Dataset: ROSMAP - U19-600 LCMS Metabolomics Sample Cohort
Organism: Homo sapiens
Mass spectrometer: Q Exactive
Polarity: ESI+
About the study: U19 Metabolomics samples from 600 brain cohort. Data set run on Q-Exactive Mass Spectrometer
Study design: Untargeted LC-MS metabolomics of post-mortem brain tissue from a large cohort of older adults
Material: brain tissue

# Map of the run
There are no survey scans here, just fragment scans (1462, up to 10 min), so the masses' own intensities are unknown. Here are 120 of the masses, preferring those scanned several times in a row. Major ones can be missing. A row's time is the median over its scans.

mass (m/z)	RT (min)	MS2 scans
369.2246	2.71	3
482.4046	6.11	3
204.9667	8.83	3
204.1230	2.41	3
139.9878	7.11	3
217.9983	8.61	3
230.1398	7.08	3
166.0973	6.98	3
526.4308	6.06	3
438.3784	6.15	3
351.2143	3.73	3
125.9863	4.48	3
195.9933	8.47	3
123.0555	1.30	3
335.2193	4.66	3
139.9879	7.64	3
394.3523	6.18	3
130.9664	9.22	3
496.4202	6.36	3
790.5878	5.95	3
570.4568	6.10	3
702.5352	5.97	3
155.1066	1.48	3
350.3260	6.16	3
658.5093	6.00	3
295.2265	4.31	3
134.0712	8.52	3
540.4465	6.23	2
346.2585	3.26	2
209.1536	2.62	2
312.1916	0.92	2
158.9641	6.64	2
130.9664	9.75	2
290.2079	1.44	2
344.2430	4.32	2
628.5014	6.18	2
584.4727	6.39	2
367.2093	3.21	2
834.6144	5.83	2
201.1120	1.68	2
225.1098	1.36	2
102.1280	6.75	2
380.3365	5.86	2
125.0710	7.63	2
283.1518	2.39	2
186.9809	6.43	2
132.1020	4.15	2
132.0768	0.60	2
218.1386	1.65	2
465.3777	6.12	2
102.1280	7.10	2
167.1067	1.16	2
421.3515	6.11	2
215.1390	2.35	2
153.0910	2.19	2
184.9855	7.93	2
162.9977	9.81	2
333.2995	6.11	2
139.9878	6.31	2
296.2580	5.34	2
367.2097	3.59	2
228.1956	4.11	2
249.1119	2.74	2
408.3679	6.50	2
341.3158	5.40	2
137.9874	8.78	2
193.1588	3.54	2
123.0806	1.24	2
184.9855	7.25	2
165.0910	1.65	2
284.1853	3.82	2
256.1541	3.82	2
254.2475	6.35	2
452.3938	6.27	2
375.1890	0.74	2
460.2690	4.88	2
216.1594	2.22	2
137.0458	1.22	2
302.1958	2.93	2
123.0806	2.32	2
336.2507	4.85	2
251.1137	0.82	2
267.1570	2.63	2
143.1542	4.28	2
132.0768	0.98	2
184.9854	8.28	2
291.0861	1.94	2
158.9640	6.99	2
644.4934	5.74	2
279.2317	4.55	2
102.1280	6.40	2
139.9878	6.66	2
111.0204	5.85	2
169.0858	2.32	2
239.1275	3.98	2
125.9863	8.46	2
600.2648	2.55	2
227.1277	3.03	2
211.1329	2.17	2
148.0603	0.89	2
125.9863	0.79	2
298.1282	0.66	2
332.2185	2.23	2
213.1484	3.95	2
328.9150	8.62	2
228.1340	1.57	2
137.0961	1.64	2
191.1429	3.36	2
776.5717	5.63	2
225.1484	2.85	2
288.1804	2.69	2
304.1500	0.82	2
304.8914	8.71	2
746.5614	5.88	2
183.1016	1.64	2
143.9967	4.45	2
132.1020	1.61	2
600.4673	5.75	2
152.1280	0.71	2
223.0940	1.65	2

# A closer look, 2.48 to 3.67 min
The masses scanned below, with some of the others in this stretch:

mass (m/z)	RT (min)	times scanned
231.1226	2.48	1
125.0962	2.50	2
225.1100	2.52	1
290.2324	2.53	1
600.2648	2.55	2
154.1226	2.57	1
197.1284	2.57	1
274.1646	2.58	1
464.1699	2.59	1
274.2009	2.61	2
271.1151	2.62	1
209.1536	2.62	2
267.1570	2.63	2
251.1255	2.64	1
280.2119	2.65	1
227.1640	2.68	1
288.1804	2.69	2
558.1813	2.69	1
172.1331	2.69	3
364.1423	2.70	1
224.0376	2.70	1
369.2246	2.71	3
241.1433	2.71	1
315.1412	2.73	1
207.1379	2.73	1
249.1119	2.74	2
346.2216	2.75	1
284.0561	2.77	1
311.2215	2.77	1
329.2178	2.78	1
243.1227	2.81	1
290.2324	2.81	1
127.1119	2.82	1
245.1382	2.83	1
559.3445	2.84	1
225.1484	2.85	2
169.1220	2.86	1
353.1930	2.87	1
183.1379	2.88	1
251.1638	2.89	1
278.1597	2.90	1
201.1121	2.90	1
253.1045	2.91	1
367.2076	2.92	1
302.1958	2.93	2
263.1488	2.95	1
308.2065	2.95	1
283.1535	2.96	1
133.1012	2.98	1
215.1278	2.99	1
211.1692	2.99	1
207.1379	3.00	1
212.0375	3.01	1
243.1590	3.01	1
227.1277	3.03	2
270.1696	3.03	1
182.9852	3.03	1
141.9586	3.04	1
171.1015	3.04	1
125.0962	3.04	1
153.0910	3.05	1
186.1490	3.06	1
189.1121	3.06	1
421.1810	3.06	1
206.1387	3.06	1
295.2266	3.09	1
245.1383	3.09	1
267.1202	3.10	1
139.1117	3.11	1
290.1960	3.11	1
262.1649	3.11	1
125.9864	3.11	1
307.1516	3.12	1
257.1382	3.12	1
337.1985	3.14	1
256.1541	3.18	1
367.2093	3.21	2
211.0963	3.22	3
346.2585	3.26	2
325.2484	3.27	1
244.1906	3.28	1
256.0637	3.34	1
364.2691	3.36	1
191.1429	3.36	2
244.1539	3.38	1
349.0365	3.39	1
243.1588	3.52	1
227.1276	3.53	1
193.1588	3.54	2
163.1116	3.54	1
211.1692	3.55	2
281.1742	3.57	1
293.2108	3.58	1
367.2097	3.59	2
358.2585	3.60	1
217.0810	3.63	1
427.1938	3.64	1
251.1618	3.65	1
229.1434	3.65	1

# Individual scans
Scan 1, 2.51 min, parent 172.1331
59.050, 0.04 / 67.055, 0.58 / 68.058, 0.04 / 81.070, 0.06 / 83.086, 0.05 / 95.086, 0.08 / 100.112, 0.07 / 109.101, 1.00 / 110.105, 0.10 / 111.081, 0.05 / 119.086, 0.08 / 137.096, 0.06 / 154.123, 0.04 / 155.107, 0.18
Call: C9H18NO2+; most likely C9H14O2 as [M+NH4]+. No structure assigned.
Annotated peaks:
- 67.055 C5H7+
- 81.070 C6H9+ (loss of C3H9NO2)
- 83.086 C6H11+ (loss of C3H7NO2)
- 95.086 C7H11+ (loss of C2H7NO2)
- 109.101 C8H13+ (loss of CH5NO2)
- 111.081 C7H11O+ (loss of C2H7NO)
- 119.086 C9H11+ (loss of 2 H2O + NH3)
- 137.096 C9H13O+ (loss of H2O + NH3)
- 155.107 C9H15O2+ (loss of NH3)

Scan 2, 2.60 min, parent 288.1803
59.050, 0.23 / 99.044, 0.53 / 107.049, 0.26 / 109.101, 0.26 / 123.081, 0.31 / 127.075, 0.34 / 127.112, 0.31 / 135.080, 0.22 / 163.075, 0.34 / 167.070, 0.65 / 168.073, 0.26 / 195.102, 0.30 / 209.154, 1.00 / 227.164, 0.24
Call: Composition C14H26NO5+; not identified further.
Annotated peaks:
- 59.050 C3H7O+
- 99.044 C5H7O2+
- 107.049 C7H7O+
- 109.101 C8H13+
- 123.081 C8H11O+
- 127.075 C7H11O2+
- 127.112 C8H15O+
- 135.080 C9H11O+
- 195.102 C11H15O3+
- 209.154 C13H21O2+ (loss of CH5NO3)
- 227.164 C13H23O3+ (loss of CH3NO2)

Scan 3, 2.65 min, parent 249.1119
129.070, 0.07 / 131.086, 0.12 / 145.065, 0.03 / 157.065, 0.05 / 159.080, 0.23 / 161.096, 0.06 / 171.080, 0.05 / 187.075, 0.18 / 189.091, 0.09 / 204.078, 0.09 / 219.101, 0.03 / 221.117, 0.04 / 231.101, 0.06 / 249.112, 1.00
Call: Composition C14H17O4+; not identified further.
Annotated peaks:
- 129.070 C10H9+
- 131.086 C10H11+
- 145.065 C10H9O+
- 157.065 C11H9O+ (loss of C3H8O3)
- 159.080 C11H11O+ (loss of C3H6O3)
- 161.096 C11H13O+ (loss of C3H4O3)
- 171.080 C12H11O+ (loss of C2H6O3)
- 187.075 C12H11O2+ (loss of C2H6O2)
- 189.091 C12H13O2+ (loss of C2H4O2)
- 204.078 C12H12O3+•
- 219.101 C13H15O3+ (loss of CH2O)
- 221.117 C13H17O3+ (loss of CO)
- 231.101 C14H15O3+ (loss of H2O)
- 249.112 C14H17O4+ precursor

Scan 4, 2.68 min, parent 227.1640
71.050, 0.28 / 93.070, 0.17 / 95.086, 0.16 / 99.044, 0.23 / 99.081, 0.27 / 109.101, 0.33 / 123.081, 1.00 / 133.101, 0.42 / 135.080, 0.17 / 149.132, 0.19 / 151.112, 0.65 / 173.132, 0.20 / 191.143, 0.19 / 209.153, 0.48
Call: Level 3: related to the [M+H]+ ion of 7-methylidene-10-oxo-4-propan-2-ylundec-5-enoic acid, C=C(C=CC(CCC(=O)O)C(C)C)CCC(C)=O, with -C2H2 (-26.0157 Da). (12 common, 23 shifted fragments) Likely C13H22O3, observed as [M+H]+. Treat the relationship as a lead only.
Annotated peaks:
- 71.050 C4H7O+
- 93.070 C7H9+
- 95.086 C7H11+
- 99.044 C5H7O2+
- 109.101 C8H13+
- 123.081 C8H11O+
- 133.101 C10H13+
- 149.132 C11H17+ (loss of C2H6O3)
- 151.112 C10H15O+ (loss of C3H8O2)
- 173.132 C13H17+ (loss of 3 H2O)
- 191.143 C13H19O+ (loss of 2 H2O)
- 209.153 C13H21O2+ (loss of H2O)

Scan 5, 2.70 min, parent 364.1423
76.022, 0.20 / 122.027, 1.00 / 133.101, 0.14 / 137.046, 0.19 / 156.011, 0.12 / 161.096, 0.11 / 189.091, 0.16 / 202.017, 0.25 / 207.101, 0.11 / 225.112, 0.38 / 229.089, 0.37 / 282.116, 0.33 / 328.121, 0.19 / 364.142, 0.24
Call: C15H26NO7S+; most likely C15H25NO7S as [M+H]+. No structure assigned.
Annotated peaks:
- 76.022 C2H6NS+
- 122.027 C3H8NO2S+
- 133.101 C10H13+
- 156.011 C6H6NO2S+
- 161.096 C11H13O+
- 189.091 C12H13O2+
- 202.017 C7H8NO4S+
- 207.101 C12H15O3+
- 225.112 C12H17O4+
- 229.089 C11H17O3S+
- 282.116 C14H20NO3S+
- 328.121 C15H22NO5S+ (loss of 2 H2O)
- 364.142 C15H26NO7S+ precursor

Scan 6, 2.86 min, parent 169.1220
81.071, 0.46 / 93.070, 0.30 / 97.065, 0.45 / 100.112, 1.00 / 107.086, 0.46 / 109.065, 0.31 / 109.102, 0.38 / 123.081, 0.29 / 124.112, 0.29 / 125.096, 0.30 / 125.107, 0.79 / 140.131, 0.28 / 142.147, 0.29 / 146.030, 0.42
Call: C10H17O2+; most likely C10H16O2 as [M+H]+. No structure assigned.
Annotated peaks:
- 81.071 C6H9+ (loss of C4H8O2)
- 93.070 C7H9+ (loss of C3H8O2)
- 97.065 C6H9O+ (loss of C4H8O)
- 107.086 C8H11+ (loss of C2H6O2)
- 109.065 C7H9O+ (loss of C3H8O)
- 109.102 C8H13+ (loss of C2H4O2)
- 123.081 C8H11O+ (loss of C2H6O)
- 125.096 C8H13O+ (loss of C2H4O)

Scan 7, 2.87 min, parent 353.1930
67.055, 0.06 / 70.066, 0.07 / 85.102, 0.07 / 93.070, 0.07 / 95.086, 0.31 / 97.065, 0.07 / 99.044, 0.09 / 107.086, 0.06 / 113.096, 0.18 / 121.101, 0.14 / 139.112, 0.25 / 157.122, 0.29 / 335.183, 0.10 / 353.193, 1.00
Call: Losses from the precursor: H2O to 335.183. Fragments with one fitting formula: 157.122 C9H17O2+, 139.112 C9H15O+, 121.101 C9H13+, 113.096 C7H13O+, 107.086 C8H11+, 99.044 C5H7O2+, 97.065 C6H9O+, 95.086 C7H11+, 93.070 C7H9+, 85.102 C6H13+, 70.066 C4H8N+.

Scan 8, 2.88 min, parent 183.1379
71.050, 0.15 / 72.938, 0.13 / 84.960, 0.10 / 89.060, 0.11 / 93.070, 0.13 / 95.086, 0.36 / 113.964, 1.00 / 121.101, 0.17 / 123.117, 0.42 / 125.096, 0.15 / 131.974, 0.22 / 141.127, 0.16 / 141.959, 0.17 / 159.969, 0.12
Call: C11H19O2+; most likely C11H18O2 as [M+H]+. No structure assigned. Some main peaks are unassigned, so the spectrum may be mixed.

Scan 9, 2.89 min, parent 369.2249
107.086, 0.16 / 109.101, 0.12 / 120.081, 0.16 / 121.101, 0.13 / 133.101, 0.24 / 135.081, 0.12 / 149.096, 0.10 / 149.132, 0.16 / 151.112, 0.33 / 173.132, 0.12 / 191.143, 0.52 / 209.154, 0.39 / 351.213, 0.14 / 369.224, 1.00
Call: Fragments with one fitting formula: 173.132 C13H17+, 151.112 C10H15O+, 149.132 C11H17+, 135.081 C9H11O+, 133.101 C10H13+, 121.101 C9H13+, 120.081 C8H10N+, 109.101 C8H13+, 107.086 C8H11+. Formula candidates: C18H34NaO6+ 0.14.

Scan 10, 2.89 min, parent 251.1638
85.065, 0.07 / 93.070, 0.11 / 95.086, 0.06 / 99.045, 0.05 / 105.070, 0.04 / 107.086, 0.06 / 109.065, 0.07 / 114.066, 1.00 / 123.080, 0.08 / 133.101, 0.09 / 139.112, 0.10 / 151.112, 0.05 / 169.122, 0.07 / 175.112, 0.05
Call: Composition C15H23O3+; not identified further.

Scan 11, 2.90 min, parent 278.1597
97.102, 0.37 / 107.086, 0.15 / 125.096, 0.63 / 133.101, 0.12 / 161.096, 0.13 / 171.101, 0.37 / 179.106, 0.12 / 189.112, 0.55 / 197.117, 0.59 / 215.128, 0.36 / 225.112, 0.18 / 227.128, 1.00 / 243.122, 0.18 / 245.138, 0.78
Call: C12H24NO6+; most likely C12H20O6 as [M+NH4]+. No structure assigned.
Annotated peaks:
- 97.102 C7H13+
- 107.086 C8H11+
- 125.096 C8H13O+
- 133.101 C10H13+
- 161.096 C11H13O+
- 171.101 C9H15O3+
- 179.106 C11H15O2+
- 189.112 C9H17O4+ (loss of C3H7NO2)
- 197.117 C11H17O3+
- 215.128 C11H19O4+ (loss of CH5NO2)
- 225.112 C12H17O4+ (loss of 2 H2O + NH3)
- 243.122 C12H19O5+ (loss of H2O + NH3)

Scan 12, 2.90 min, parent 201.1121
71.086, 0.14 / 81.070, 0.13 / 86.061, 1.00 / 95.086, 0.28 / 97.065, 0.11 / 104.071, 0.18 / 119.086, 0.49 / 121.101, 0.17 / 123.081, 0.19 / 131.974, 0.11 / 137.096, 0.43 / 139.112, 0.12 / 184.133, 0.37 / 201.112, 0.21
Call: C10H17O4+; most likely C10H16O4 as [M+H]+. No structure assigned.
Annotated peaks:
- 71.086 C5H11+
- 81.070 C6H9+
- 95.086 C7H11+
- 97.065 C6H9O+
- 119.086 C9H11+
- 121.101 C9H13+ (loss of CH4O4)
- 123.081 C8H11O+ (loss of C2H6O3)
- 137.096 C9H13O+ (loss of CH2O2 + H2O)
- 139.112 C9H15O+ (loss of CH2O3)
- 201.112 C10H17O4+ precursor

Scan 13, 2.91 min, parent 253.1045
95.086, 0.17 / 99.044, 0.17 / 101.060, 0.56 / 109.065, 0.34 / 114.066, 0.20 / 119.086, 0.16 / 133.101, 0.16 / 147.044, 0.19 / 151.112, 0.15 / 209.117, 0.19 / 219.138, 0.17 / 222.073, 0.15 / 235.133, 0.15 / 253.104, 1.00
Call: Ion formula probably C11H18NaO5+. Another ion of the same compound would help confirm this.
Annotated peaks:
- 95.086 C7H11+
- 99.044 C5H7O2+
- 101.060 C5H9O2+
- 109.065 C7H9O+
- 119.086 C9H11+
- 133.101 C10H13+
- 147.044 C9H7O2+
- 151.112 C10H15O+
- 253.104 C11H18NaO5+ precursor

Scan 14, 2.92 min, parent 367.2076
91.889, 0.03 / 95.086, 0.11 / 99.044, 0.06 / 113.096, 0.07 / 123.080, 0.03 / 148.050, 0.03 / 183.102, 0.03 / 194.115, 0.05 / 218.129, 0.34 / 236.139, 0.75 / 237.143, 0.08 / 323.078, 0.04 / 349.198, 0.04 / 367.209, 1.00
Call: Tentatively delta14-9-PhytoF, CCC(O)C=CC(O)C1CC(O)C(CCCCCCCC(=O)O)O1 or a related isomer (C18H32O6, [M+Na]+). A better scan would help confirm this.
Annotated peaks:
- 95.086 C7H11+
- 99.044 C5H7O2+
- 113.096 C7H13O+
- 123.080 C8H11O+
- 349.198 C18H30NaO5+ (loss of H2O)
- 367.209 C18H32NaO6+ precursor
Possible structures for C18H32O6 [M+Na]+ (probability):
- delta14-9-PhytoF, CCC(O)C=CC(O)C1CC(O)C(CCCCCCCC(=O)O)O1 (0.12)
- delta10-13-PhytoF, CCC1OC(C(O)C=CC(O)CCCCCCCC(=O)O)CC1O (0.05)
- delta14-10-PhytoF, CCC(O)C=CC1OC(C(O)CCCCCCCC(=O)O)CC1O (0.05)
- FA 18:2+4O, CCC(O)C1CC(O)C(C=CC(O)CCCCCCCC(=O)O)O1 (0.05)
- CCC(O)C1CC(O)C(CC=CCC(O)CCCCCC(=O)O)O1 (0.04)
- something else (0.69)

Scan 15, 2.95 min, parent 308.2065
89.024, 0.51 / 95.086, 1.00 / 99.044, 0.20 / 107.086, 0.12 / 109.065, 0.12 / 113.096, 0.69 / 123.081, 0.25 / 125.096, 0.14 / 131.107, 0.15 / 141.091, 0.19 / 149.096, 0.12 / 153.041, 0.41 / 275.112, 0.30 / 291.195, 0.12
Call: C14H30NO6+; most likely C14H26O6 as [M+NH4]+. No structure assigned.
Annotated peaks:
- 89.024 C3H5O3+
- 95.086 C7H11+
- 99.044 C5H7O2+
- 107.086 C8H11+
- 109.065 C7H9O+
- 113.096 C7H13O+
- 123.081 C8H11O+
- 125.096 C8H13O+
- 131.107 C7H15O2+
- 141.091 C8H13O2+
- 149.096 C10H13O+
- 153.041 C4H9O6+

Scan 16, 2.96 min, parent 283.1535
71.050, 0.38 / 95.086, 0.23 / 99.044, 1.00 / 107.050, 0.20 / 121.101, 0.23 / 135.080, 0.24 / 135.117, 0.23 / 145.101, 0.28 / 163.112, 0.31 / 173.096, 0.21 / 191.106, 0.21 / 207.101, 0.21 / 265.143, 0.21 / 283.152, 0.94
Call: Losses from the precursor: H2O to 265.143, C6H10O5 to 121.101. Fragments with one fitting formula: 145.101 C11H13+, 135.117 C10H15+, 135.080 C9H11O+, 121.101 C9H13+, 107.050 C7H7O+, 99.044 C5H7O2+, 95.086 C7H11+.

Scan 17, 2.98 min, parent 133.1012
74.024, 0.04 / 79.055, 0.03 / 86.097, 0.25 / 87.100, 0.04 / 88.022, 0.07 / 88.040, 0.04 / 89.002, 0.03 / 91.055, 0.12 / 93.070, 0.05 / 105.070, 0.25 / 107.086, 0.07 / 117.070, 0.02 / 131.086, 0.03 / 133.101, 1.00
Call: Losses from the precursor: C2H4 to 105.070, C3H6 to 91.055. Fragments with one fitting formula: 131.086 C10H11+, 117.070 C9H9+, 107.086 C8H11+, 105.070 C8H9+, 93.070 C7H9+, 91.055 C7H7+, 79.055 C6H7+.

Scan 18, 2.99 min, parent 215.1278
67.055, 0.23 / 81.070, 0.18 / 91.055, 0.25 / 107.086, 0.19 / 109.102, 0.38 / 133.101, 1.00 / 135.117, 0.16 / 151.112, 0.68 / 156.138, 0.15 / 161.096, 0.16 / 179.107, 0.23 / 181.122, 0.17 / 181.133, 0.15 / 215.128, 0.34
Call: Tentatively the lipid FA 11:2;O2 (C11H18O4, [M+H]+).
Annotated peaks:
- 67.055 C5H7+
- 81.070 C6H9+
- 91.055 C7H7+
- 107.086 C8H11+
- 109.102 C8H13+
- 133.101 C10H13+
- 135.117 C10H15+ (loss of CH4O4)
- 151.112 C10H15O+ (loss of CH2O2 + H2O)
- 161.096 C11H13O+ (loss of 3 H2O)
- 179.107 C11H15O2+ (loss of 2 H2O)
- 215.128 C11H19O4+ precursor

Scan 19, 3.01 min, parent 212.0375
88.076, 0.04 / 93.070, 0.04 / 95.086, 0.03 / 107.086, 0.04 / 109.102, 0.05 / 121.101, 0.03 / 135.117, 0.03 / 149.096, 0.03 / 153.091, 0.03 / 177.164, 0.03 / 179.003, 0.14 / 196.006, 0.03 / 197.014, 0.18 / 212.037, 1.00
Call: Formula candidates: C9H10NO3S+ 0.86. If right, neutral C9H9NO3S, [M+H]+. Under C9H10NO3S+: assigned product ions: 196.006 C8H6NO3S+, 93.070 C7H9+.

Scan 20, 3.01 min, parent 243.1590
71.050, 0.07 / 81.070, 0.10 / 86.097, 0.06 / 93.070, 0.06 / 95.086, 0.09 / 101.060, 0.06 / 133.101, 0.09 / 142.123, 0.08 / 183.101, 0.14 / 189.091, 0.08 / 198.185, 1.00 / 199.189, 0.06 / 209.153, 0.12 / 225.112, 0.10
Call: C13H23O4+; most likely C13H22O4 as [M+H]+. No structure assigned. Some main peaks are unassigned, so the spectrum may be mixed.

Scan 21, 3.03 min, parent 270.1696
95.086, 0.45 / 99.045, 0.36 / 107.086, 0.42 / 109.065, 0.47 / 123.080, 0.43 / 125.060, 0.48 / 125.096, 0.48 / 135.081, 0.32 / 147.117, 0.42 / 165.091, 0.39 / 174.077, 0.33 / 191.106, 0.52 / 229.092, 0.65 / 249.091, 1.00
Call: Ion formula probably C14H24NO4+.
Annotated peaks:
- 95.086 C7H11+
- 99.045 C5H7O2+
- 107.086 C8H11+
- 109.065 C7H9O+
- 123.080 C8H11O+
- 125.060 C7H9O2+
- 125.096 C8H13O+
- 135.081 C9H11O+
- 147.117 C11H15+
- 165.091 C10H13O2+
- 174.077 C7H12NO4+ (loss of C7H12)
- 191.106 C12H15O2+

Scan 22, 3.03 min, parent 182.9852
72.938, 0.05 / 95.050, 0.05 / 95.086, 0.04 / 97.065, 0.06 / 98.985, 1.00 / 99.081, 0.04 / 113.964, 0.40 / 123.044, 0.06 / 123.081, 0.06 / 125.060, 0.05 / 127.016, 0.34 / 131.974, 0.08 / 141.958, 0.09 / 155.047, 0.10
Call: Reads as inorganic or metal-containing ion.

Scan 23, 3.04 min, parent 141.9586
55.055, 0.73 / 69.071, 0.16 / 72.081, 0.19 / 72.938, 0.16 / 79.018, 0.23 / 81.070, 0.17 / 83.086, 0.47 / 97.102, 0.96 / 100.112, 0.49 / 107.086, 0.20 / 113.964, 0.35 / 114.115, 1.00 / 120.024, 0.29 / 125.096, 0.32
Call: Probably not a sample metabolite as such: iron adduct ion, FeC3H4NO2+. A better scan would help confirm this.

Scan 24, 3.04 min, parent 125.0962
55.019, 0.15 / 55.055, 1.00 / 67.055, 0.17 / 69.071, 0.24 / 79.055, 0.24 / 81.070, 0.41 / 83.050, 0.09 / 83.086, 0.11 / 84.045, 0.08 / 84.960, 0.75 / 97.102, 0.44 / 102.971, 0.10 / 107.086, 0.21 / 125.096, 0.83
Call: C8H13O+; most likely C8H12O as [M+H]+. No structure assigned.
Annotated peaks:
- 55.019 C3H3O+ (loss of C5H10)
- 55.055 C4H7+ (loss of C4H6O)
- 67.055 C5H7+ (loss of C3H6O)
- 69.071 C5H9+ (loss of C3H4O)
- 79.055 C6H7+ (loss of C2H6O)
- 81.070 C6H9+ (loss of C2H4O)
- 83.050 C5H7O+ (loss of C3H6)
- 83.086 C6H11+ (loss of C2H2O)
- 97.102 C7H13+ (loss of CO)
- 107.086 C8H11+ (loss of H2O)
- 125.096 C8H13O+ precursor

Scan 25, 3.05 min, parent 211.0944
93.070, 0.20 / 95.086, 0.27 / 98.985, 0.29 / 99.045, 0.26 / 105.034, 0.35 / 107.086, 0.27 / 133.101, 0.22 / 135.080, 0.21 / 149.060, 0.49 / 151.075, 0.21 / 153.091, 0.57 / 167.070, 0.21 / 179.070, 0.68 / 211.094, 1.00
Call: Ion formula probably C9H16NaO4+. A better scan would help confirm this.
Annotated peaks:
- 93.070 C7H9+
- 95.086 C7H11+
- 99.045 C5H7O2+
- 105.034 C7H5O+
- 107.086 C8H11+
- 135.080 C9H11O+
- 151.075 C9H11O2+
- 153.091 C9H13O2+
- 211.094 C9H16NaO4+ precursor
Possible structures for C9H16O4 [M+Na]+ (probability):
- Azelaic acid, O=C(O)CCCCCCCC(=O)O (0.07)
- 1,5-dimethyl-8-oxabicyclo[3.2.1]octane-3,6,7-triol, CC12CC(O)CC(C)(O1)C(O)C2O (0.04)
- something else (0.89)

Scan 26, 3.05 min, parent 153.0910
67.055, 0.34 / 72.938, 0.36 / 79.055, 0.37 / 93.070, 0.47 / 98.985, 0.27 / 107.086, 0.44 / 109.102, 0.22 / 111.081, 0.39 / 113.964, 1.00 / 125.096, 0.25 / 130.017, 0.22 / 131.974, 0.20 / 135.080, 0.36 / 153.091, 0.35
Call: Composition C9H13O2+; not identified further.
Annotated peaks:
- 67.055 C5H7+ (loss of C4H6O2)
- 79.055 C6H7+ (loss of C3H6O2)
- 93.070 C7H9+ (loss of C2H4O2)
- 107.086 C8H11+ (loss of CH2O2)
- 109.102 C8H13+ (loss of CO2)
- 111.081 C7H11O+ (loss of C2H2O)
- 125.096 C8H13O+ (loss of CO)
- 135.080 C9H11O+ (loss of H2O)
- 153.091 C9H13O2+ precursor

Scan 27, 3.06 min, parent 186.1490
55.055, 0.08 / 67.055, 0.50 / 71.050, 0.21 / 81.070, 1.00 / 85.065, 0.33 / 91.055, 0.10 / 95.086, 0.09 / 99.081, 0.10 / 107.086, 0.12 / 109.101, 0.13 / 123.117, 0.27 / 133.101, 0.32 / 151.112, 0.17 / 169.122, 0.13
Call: C10H20NO2+; most likely C10H16O2 as [M+NH4]+. No structure assigned.
Annotated peaks:
- 55.055 C4H7+
- 67.055 C5H7+
- 71.050 C4H7O+
- 81.070 C6H9+
- 85.065 C5H9O+
- 91.055 C7H7+
- 95.086 C7H11+ (loss of C3H9NO2)
- 99.081 C6H11O+ (loss of C4H9NO)
- 107.086 C8H11+
- 109.101 C8H13+ (loss of C2H7NO2)
- 123.117 C9H15+ (loss of CH5NO2)
- 133.101 C10H13+ (loss of 2 H2O + NH3)
- 151.112 C10H15O+ (loss of H2O + NH3)
- 169.122 C10H17O2+ (loss of NH3)

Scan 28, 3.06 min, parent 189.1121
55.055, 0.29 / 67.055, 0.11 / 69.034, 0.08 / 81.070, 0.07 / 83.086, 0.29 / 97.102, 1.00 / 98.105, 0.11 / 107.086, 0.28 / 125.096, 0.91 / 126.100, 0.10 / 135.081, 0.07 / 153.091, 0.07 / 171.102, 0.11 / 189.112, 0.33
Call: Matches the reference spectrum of Azelaic acid. Formula C9H16O4, ion [M+H]+, structure O=C(O)CCCCCCCC(=O)O. Lipid shorthand: FA 9:1;O2.
Annotated peaks:
- 55.055 C4H7+
- 67.055 C5H7+
- 69.034 C4H5O+
- 81.070 C6H9+
- 83.086 C6H11+
- 97.102 C7H13+ (loss of C2H4O4)
- 107.086 C8H11+
- 125.096 C8H13O+ (loss of CH2O2 + H2O)
- 135.081 C9H11O+ (loss of 3 H2O)
- 153.091 C9H13O2+ (loss of 2 H2O)
- 171.102 C9H15O3+ (loss of H2O)
- 189.112 C9H17O4+ precursor

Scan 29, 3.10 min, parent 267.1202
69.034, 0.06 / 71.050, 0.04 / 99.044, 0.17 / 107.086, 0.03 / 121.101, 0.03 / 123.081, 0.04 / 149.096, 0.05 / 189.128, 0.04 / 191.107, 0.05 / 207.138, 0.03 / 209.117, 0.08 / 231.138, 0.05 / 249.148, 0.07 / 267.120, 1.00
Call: C12H20NaO5+; most likely C12H20O5 as [M+Na]+. No structure assigned.
Annotated peaks:
- 69.034 C4H5O+
- 71.050 C4H7O+
- 99.044 C5H7O2+
- 107.086 C8H11+
- 121.101 C9H13+
- 123.081 C8H11O+
- 149.096 C10H13O+
- 191.107 C12H15O2+
- 209.117 C12H17O3+
- 267.120 C12H20NaO5+ precursor

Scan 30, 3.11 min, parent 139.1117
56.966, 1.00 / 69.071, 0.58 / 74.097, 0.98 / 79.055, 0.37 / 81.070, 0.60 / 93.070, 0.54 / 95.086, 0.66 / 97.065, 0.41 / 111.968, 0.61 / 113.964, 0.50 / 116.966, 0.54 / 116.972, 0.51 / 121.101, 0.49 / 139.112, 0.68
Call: Losses from the precursor: H2O to 121.101, C3H6 to 97.065, C2H6O to 93.070. Fragments with one fitting formula: 121.101 C9H13+, 97.065 C6H9O+, 95.086 C7H11+, 93.070 C7H9+, 81.070 C6H9+, 79.055 C6H7+.

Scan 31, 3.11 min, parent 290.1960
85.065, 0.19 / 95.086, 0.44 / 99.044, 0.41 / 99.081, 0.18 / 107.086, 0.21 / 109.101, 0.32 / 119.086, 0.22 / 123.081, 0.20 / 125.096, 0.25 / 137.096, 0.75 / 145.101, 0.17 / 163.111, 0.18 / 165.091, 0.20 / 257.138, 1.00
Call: C14H28NO5+; most likely C14H24O5 as [M+NH4]+. No structure assigned.
Annotated peaks:
- 85.065 C5H9O+
- 95.086 C7H11+
- 99.044 C5H7O2+
- 99.081 C6H11O+
- 107.086 C8H11+
- 109.101 C8H13+
- 119.086 C9H11+
- 123.081 C8H11O+
- 125.096 C8H13O+
- 137.096 C9H13O+
- 145.101 C11H13+
- 163.111 C11H15O+

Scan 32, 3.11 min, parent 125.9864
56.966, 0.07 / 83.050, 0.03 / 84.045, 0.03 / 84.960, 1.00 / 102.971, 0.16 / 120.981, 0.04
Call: Probably not a sample metabolite as such: calcium adduct ion, CaC3H4NO2+.

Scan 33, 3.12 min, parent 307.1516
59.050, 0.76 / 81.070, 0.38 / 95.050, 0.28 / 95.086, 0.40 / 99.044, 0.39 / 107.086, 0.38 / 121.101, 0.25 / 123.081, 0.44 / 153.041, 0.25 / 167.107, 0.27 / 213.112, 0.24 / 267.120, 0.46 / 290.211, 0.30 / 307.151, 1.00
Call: Ion formula probably C15H24NaO5+. A better scan would help confirm this.
Annotated peaks:
- 59.050 C3H7O+
- 81.070 C6H9+
- 95.050 C6H7O+
- 95.086 C7H11+
- 99.044 C5H7O2+
- 107.086 C8H11+
- 121.101 C9H13+
- 123.081 C8H11O+
- 167.107 C10H15O2+
- 213.112 C11H17O4+ (loss of C4H7NaO)
- 267.120 C12H20NaO5+ (loss of C3H4)
- 307.151 C15H24NaO5+ precursor
Possible structures for C15H24O5 [M+Na]+ (probability):
- Dihydroartemisinin, CC1CCC2C(C)C(O)OC3OC4(C)CCC1C32OO4 (0.14)
- Merulin B, (rel)-, CC1(C)CCC(=O)C2(C)OOC3CC12CCC3(O)CO (0.04)
- something else (0.82)

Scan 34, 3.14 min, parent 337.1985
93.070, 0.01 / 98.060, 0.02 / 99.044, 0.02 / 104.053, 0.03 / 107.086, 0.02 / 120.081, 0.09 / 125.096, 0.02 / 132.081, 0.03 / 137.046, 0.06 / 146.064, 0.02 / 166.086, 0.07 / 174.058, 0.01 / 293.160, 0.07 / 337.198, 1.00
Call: Fragments with one fitting formula: 137.046 C5H5N4O+, 132.081 C9H10N+, 125.096 C8H13O+, 120.081 C8H10N+, 107.086 C8H11+, 99.044 C5H7O2+, 98.060 C5H8NO+, 93.070 C7H9+. Formula candidates: C15H25N6O3+ 0.41.

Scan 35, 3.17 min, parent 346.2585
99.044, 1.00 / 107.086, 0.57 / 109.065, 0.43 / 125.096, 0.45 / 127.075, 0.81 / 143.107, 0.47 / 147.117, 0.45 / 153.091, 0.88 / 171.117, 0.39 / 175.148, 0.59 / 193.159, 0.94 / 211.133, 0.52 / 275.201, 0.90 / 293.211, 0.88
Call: C18H36NO5+; most likely C18H32O5 as [M+NH4]+. No structure assigned.
Annotated peaks:
- 99.044 C5H7O2+
- 107.086 C8H11+
- 109.065 C7H9O+
- 125.096 C8H13O+
- 127.075 C7H11O2+
- 143.107 C8H15O2+
- 147.117 C11H15+
- 153.091 C9H13O2+
- 171.117 C13H15+
- 175.148 C13H19+
- 275.201 C18H27O2+
- 293.211 C18H29O3+ (loss of 2 H2O + NH3)

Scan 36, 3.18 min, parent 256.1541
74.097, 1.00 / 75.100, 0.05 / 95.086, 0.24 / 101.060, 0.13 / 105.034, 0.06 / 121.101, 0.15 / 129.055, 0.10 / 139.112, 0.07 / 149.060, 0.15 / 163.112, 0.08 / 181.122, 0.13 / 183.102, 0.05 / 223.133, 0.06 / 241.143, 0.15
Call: Ion formula probably C13H22NO4+.
Annotated peaks:
- 95.086 C7H11+
- 101.060 C5H9O2+
- 105.034 C7H5O+
- 121.101 C9H13+
- 129.055 C6H9O3+
- 139.112 C9H15O+
- 163.112 C11H15O+ (loss of C2H7NO3)
- 181.122 C11H17O2+ (loss of C2H5NO2)
- 183.102 C10H15O3+ (loss of C3H7NO)

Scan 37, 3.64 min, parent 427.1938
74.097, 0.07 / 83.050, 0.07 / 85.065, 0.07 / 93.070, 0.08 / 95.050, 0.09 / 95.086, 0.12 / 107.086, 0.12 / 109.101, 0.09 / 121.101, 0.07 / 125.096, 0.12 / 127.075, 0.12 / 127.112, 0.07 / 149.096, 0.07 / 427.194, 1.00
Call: Ion formula probably C19H32NaO9+.
Annotated peaks:
- 83.050 C5H7O+
- 85.065 C5H9O+
- 93.070 C7H9+
- 95.050 C6H7O+
- 95.086 C7H11+
- 107.086 C8H11+
- 109.101 C8H13+
- 121.101 C9H13+
- 125.096 C8H13O+
- 127.075 C7H11O2+
- 127.112 C8H15O+
- 149.096 C10H13O+
- 427.194 C19H32NaO9+ precursor

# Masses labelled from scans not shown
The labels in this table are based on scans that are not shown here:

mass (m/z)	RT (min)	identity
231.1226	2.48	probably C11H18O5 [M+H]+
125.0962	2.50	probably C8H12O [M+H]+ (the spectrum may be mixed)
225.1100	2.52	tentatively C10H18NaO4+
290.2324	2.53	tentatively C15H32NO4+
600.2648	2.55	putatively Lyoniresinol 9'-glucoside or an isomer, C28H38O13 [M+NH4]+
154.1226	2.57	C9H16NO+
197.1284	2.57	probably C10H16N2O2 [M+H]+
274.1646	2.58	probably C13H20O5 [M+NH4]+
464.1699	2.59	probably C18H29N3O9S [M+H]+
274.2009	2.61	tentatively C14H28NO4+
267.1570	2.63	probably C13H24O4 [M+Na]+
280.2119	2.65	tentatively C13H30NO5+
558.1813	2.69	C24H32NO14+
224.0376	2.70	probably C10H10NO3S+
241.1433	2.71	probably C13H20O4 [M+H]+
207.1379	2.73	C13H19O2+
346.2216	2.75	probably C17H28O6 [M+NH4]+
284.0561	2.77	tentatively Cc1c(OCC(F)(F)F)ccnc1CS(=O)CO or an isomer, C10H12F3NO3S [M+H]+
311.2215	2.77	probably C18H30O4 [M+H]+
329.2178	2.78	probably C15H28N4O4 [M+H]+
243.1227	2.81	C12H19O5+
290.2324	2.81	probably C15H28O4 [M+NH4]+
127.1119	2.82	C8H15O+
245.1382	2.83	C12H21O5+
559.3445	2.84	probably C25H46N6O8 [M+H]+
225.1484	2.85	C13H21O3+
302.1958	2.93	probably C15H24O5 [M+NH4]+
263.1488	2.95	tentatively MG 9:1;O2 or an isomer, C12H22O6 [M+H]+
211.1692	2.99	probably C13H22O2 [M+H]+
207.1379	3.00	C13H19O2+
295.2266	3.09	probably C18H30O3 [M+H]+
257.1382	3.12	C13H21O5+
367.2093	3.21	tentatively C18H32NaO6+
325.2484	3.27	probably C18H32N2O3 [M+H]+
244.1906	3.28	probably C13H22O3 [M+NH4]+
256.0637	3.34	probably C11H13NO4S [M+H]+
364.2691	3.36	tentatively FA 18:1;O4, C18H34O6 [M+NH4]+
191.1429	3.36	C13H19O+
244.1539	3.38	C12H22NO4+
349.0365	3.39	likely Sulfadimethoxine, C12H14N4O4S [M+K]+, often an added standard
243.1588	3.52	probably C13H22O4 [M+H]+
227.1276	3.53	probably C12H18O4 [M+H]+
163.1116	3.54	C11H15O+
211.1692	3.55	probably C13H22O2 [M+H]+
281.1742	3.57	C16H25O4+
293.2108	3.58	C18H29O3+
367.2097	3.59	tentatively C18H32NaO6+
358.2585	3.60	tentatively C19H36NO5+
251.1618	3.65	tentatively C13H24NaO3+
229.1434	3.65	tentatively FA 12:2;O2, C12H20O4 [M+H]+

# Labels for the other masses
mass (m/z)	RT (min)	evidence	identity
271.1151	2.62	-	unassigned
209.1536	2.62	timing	probably [M+H-H2O]+ of the molecule that gives 227.1640 (C13H22O3)
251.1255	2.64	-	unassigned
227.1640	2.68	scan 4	probably C13H22O3 [M+H]+
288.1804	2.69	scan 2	C14H26NO5+
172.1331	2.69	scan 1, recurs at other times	probably C9H14O2 [M+NH4]+ (perhaps background, or a peak's tail)
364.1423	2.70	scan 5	probably C15H25NO7S [M+H]+
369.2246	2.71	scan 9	unassigned
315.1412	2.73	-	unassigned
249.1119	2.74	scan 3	C14H17O4+
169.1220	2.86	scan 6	probably C10H16O2 [M+H]+
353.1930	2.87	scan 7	unassigned
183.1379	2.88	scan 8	probably C11H18O2 [M+H]+ (the spectrum may be mixed)
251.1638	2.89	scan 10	probably C15H23O3+
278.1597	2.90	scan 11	probably C12H20O6 [M+NH4]+
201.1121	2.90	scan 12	probably C10H16O4 [M+H]+
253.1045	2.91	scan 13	tentatively C11H18NaO5+
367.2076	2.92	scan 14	tentatively delta14-9-PhytoF or an isomer, C18H32O6 [M+Na]+
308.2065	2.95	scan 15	probably C14H26O6 [M+NH4]+
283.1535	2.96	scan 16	unassigned
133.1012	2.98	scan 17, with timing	probably [M+H-2H2O]+ of the molecule that gives 186.1490 (C10H16O2)
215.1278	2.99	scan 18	tentatively FA 11:2;O2, C11H18O4 [M+H]+
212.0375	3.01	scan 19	unassigned
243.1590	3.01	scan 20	probably C13H22O4 [M+H]+ (the spectrum may be mixed)
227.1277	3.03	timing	probably [M+H-2H2O]+ of the molecule that gives 263.1488 (tentatively MG 9:1;O2 or an isomer)
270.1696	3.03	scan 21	tentatively C14H24NO4+
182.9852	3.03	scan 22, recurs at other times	probably an inorganic or metal-containing ion (perhaps background, or a peak's tail)
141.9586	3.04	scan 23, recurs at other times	probably an iron adduct ion (perhaps background, or a peak's tail)
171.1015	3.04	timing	probably [M+H-H2O]+ of the molecule that gives 189.1121 (putatively Azelaic acid)
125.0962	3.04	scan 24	probably C8H12O [M+H]+
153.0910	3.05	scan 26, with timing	probably [M+H-2H2O]+ of the molecule that gives 189.1121 (putatively Azelaic acid)
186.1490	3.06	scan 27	probably C10H16O2 [M+NH4]+
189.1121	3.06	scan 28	putatively Azelaic acid, C9H16O4 [M+H]+
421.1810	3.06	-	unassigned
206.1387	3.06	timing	probably [M+NH4]+ of the molecule that gives 189.1121 (putatively Azelaic acid)
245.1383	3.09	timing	probably [M+H]+ of the molecule that gives 267.1202 (C12H20O5)
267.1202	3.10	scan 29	probably C12H20O5 [M+Na]+
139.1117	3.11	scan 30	unassigned
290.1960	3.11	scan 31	probably C14H24O5 [M+NH4]+
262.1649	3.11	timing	probably [M+NH4]+ of the molecule that gives 267.1202 (C12H20O5)
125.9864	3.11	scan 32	probably a calcium adduct ion
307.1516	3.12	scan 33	tentatively C15H24NaO5+
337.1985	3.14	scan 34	unassigned
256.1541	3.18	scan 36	tentatively C13H22NO4+
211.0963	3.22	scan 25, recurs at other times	tentatively C9H16NaO4+ (perhaps background, or a peak's tail)
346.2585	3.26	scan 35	probably C18H32O5 [M+NH4]+
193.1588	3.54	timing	probably [M+H-H2O]+ of the molecule that gives 211.1692 (C13H22O2)
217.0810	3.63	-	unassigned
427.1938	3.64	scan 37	tentatively C19H32NaO9+

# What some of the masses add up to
- At 2.68 min, 2 masses probably come from one molecule, C13H22O3: 227.1640 [M+H]+ and 209.1536 [M+H-H2O]+.
- At 2.95 min, 2 masses probably come from one molecule, tentatively MG 9:1;O2 or an isomer (C12H22O6): 263.1488 [M+H]+ and 227.1277 [M+H-2H2O]+.
- At 3.06 min, 2 masses probably come from one molecule, C10H16O2: 186.1490 [M+NH4]+ and 133.1012 [M+H-2H2O]+.
- At 3.06 min, 4 masses probably come from one molecule, putatively Azelaic acid (C9H16O4): 189.1121 [M+H]+, 206.1387 [M+NH4]+, 171.1015 [M+H-H2O]+ and 153.0910 [M+H-2H2O]+.
- At 3.10 min, 3 masses probably come from one molecule, C12H20O5: 267.1202 [M+Na]+, 245.1383 [M+H]+ and 262.1649 [M+NH4]+.
- At 3.55 min, 2 masses probably come from one molecule, C13H22O2: 211.1692 [M+H]+ and 193.1588 [M+H-H2O]+.